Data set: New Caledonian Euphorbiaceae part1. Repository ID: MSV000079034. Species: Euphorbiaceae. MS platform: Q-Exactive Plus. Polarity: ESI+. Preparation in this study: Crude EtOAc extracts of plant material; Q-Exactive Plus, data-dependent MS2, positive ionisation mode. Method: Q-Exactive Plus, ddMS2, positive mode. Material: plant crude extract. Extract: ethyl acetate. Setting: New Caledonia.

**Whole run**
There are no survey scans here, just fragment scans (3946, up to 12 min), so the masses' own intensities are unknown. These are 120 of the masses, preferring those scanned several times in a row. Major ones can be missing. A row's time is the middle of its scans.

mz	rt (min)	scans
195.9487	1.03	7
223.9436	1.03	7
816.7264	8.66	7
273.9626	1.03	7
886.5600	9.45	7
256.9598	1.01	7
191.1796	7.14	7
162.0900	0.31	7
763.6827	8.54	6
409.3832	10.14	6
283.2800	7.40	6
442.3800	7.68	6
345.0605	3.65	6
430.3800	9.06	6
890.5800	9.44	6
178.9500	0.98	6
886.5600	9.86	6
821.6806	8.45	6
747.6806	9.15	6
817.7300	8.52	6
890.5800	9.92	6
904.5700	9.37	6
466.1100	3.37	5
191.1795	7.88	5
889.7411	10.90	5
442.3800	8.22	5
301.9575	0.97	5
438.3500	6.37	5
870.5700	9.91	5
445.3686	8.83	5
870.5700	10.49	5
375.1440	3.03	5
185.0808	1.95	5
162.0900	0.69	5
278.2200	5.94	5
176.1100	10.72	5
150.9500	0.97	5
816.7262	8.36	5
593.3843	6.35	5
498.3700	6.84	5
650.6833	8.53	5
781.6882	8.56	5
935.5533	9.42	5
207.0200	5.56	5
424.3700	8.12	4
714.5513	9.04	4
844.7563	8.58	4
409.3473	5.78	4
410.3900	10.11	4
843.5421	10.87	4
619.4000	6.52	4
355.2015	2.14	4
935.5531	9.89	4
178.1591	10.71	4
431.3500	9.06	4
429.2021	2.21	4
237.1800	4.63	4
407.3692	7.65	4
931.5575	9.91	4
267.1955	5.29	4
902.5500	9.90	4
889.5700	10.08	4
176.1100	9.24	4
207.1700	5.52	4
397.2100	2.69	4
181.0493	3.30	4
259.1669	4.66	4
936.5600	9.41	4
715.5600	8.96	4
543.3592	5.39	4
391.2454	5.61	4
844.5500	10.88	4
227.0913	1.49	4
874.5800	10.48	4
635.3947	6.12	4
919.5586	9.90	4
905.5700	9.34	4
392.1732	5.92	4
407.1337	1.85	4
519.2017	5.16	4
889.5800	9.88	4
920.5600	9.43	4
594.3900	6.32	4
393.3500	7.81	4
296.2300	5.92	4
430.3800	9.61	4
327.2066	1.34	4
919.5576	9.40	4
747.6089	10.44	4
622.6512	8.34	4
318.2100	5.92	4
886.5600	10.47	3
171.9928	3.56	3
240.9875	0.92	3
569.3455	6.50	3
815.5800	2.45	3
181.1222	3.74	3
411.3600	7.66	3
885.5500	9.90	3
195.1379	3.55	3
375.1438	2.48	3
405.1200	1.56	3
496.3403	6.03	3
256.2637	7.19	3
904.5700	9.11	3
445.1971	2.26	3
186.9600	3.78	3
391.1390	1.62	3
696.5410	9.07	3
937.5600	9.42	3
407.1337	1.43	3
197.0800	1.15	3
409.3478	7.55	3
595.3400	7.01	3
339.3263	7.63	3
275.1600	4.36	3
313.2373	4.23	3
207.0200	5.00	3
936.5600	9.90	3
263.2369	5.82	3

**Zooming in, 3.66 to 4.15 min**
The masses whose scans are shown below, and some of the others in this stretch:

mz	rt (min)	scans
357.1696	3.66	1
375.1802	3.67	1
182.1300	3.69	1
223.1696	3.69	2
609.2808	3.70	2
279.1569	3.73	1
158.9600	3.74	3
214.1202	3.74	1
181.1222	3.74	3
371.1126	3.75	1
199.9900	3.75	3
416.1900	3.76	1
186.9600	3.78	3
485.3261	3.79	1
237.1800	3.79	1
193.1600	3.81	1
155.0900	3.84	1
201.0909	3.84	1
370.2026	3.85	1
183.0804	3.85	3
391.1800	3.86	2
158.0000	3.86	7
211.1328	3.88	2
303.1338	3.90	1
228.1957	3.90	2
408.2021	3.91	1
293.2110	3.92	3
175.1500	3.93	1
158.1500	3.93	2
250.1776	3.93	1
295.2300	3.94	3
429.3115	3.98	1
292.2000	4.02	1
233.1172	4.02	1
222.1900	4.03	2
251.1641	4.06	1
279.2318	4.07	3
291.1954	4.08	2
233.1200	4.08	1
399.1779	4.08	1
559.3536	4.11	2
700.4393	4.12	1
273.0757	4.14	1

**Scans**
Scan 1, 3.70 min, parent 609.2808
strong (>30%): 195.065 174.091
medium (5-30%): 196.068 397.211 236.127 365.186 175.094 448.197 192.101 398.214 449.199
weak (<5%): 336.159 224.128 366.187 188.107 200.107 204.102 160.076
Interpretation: Fragments: 448.197 C23H30NO8+, 365.186 C22H25N2O3+, 336.159 C21H22NO3+, 195.065 C10H11O4+, 192.101 C11H14NO2+, 174.091 C11H12NO+. C33H40N2O9, seen as [M+H]+. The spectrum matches Reserpine, COC(=O)C1C2CC3c4[nH]c5cc(OC)ccc5c4CCN3CC2CC(OC(=O)c2cc(OC)c(OC)c(OC)c2)C1OC (MSI level 2). Isomers are not excluded.

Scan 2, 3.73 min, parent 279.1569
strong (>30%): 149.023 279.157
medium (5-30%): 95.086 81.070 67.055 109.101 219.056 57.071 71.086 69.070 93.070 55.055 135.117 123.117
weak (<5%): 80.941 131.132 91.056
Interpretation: By mass alone: 109.101 C8H13+, 95.086 C7H11+, 81.070 C6H9+, 67.055 C5H7+, 57.071 C4H9+.

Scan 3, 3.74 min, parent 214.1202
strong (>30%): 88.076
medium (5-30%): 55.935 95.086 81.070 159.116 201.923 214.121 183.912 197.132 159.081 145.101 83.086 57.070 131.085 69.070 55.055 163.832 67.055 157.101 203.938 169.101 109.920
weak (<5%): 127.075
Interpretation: By mass alone: 145.101 C11H13+, 95.086 C7H11+, 88.076 C4H10NO+, 83.086 C6H11+, 81.070 C6H9+.

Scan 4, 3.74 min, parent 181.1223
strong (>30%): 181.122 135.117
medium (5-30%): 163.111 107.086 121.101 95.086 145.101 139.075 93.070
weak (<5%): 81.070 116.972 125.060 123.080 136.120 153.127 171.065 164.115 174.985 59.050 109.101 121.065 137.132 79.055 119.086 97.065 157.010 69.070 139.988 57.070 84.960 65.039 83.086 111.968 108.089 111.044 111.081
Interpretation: Neutral losses: H2O (water) to 163.111, H4O2 (two waters) to 145.101, CH2O2 (formic acid (or H2O + CO)) to 135.117. [M+H]+ of Dihydroactinidiolide (C11H16O2); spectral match. CC1(C)CCCC2(C)OC(=O)C=C12

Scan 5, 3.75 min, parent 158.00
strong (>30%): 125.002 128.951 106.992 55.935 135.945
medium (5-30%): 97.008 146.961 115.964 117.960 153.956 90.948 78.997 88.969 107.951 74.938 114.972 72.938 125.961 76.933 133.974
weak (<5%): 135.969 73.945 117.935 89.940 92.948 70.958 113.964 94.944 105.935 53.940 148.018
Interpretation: Reads as inorganic or metal-containing ion. (p = 0.80)

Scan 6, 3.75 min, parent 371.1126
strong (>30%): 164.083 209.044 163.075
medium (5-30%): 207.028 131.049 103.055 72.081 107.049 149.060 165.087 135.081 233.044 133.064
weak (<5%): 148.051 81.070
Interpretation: By mass alone: 135.081 C9H11O+, 107.049 C7H7O+, 103.055 C8H7+, 72.081 C4H10N+.

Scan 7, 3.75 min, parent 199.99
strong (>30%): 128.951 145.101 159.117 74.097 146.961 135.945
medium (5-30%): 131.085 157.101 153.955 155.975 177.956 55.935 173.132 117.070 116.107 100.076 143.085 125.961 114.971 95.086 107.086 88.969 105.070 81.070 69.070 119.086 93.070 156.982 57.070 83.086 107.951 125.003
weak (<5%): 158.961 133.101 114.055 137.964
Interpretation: Likely iron adduct ion: FeC4H13O3Cl+. This scan alone may not settle the call. (p = 0.92)

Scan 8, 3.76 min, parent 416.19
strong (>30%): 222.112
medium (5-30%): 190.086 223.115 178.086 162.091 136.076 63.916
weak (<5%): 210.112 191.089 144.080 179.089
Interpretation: Best ion formula, uncertain: C22H27N2O6+. What was isolated is the M+1 isotope of that ion. (p = 0.74)

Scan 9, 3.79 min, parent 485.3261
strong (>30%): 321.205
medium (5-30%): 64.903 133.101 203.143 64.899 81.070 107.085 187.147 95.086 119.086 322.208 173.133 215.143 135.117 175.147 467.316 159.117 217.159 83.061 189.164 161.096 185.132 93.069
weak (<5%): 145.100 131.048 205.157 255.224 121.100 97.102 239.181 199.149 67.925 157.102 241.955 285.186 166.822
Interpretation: By mass alone: 133.101 C10H13+, 119.086 C9H11+, 107.085 C8H11+, 95.086 C7H11+, 81.070 C6H9+.

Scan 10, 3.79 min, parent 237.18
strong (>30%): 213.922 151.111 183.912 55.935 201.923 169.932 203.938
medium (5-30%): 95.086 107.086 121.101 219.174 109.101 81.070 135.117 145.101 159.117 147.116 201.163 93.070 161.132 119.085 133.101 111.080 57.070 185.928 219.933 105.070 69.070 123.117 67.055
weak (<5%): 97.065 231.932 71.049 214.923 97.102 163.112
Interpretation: By mass alone: 57.070 C4H9+.

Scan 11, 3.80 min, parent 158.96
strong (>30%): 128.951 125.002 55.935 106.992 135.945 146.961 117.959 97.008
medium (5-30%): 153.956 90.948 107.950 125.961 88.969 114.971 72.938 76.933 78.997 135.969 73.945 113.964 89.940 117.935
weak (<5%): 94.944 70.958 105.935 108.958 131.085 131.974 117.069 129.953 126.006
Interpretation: Reads as inorganic or metal-containing ion. (p = 0.80)

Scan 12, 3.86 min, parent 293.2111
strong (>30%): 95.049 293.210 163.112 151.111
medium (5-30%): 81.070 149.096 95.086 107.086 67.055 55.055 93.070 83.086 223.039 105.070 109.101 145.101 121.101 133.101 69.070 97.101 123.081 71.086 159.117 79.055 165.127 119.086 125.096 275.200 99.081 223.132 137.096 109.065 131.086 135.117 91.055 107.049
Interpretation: Fragment formulas: 163.112 C11H15O+, 95.049 C6H7O+, 81.070 C6H9+. Lipid FA 18:3;O2 (C18H30O4, [M+H-H2O]+), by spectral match. Class: fatty acid.

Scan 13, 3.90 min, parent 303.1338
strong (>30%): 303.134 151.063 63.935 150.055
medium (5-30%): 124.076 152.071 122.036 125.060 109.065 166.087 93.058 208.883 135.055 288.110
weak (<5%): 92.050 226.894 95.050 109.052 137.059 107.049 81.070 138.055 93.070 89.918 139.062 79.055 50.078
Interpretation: Possibly a dimer of the ion at 152.071. By mass alone: 166.087 C9H12NO2+, 152.071 C8H10NO2+, 125.060 C7H9O2+, 124.076 C7H10NO+, 109.065 C7H9O+.

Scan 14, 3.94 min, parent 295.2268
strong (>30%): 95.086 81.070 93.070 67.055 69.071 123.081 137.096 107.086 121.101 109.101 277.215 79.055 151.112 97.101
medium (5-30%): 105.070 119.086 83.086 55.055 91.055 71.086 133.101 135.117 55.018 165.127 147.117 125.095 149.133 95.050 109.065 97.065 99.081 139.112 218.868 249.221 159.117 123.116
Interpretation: Fragment formulas: 95.086 C7H11+, 93.070 C7H9+, 81.070 C6H9+, 67.055 C5H7+. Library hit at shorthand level: FA 18:3;O | C18H30O3 | [M+H]+.

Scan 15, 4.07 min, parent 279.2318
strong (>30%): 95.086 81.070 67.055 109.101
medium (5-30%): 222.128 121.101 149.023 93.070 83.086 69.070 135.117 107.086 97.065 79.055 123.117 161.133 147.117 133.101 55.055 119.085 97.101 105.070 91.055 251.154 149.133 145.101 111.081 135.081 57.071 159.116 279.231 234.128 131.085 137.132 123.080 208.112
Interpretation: Fragment formulas: 109.101 C8H13+, 95.086 C7H11+, 93.070 C7H9+, 83.086 C6H11+, 81.070 C6H9+, 67.055 C5H7+. FA 18:2;O, C18H32O3, [M+H-H2O]+ (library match). (fatty acid)

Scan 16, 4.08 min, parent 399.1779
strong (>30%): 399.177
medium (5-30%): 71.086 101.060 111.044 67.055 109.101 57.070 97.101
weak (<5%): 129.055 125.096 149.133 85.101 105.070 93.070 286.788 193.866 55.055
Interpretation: By mass alone: 111.044 C6H7O2+, 109.101 C8H13+, 101.060 C5H9O2+, 71.086 C5H11+, 67.055 C5H7+.

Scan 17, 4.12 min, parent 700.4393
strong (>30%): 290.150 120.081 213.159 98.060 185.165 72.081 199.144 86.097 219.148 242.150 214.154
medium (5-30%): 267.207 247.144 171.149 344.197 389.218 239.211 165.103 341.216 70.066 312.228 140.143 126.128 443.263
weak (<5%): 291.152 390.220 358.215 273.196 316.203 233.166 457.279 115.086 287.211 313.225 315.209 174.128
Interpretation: By mass alone: 165.103 C9H13N2O+, 120.081 C8H10N+, 98.060 C5H8NO+, 86.097 C5H12N+, 72.081 C4H10N+. Often a marker: 120.081 (phenylalanine immonium), 86.097 (leucine or isoleucine immonium); isomers are possible.

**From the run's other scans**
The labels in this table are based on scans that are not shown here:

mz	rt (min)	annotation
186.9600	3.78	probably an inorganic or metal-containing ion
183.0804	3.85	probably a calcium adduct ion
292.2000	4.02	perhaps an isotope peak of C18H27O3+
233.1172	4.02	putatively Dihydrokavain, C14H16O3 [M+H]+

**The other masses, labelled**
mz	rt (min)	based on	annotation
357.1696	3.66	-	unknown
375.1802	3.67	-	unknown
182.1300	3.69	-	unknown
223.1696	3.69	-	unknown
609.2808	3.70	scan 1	putatively Reserpine, C33H40N2O9 [M+H]+, often an added standard
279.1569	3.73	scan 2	unknown
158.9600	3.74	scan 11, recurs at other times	probably an inorganic or metal-containing ion (perhaps background, or a peak's tail)
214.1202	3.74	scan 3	unknown
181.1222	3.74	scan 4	putatively Dihydroactinidiolide, C11H16O2 [M+H]+
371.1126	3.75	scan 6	unknown
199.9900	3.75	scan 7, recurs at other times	probably an iron adduct ion (perhaps background, or a peak's tail)
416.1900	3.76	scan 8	perhaps an isotope peak of C22H27N2O6+
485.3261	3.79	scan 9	unknown
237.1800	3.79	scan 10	unknown
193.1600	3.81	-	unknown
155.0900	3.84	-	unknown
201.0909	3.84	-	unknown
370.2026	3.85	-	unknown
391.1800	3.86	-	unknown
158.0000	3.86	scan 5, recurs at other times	probably an inorganic or metal-containing ion (perhaps background, or a peak's tail)
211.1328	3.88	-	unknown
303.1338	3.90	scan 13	unknown
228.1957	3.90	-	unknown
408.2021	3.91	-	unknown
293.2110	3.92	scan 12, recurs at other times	putatively FA 18:3;O2, C18H30O4 [M+H-H2O]+ (perhaps background, or a peak's tail)
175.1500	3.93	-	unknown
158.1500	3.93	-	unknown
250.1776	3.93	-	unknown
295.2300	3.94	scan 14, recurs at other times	putatively FA 18:3;O, C18H30O3 [M+H]+ (perhaps background, or a peak's tail)
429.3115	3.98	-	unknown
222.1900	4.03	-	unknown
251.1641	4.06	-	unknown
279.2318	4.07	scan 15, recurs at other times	putatively FA 18:2;O, C18H32O3 [M+H-H2O]+ (perhaps background, or a peak's tail)
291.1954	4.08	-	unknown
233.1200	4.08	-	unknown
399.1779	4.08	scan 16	unknown
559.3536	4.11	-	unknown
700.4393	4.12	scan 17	unknown
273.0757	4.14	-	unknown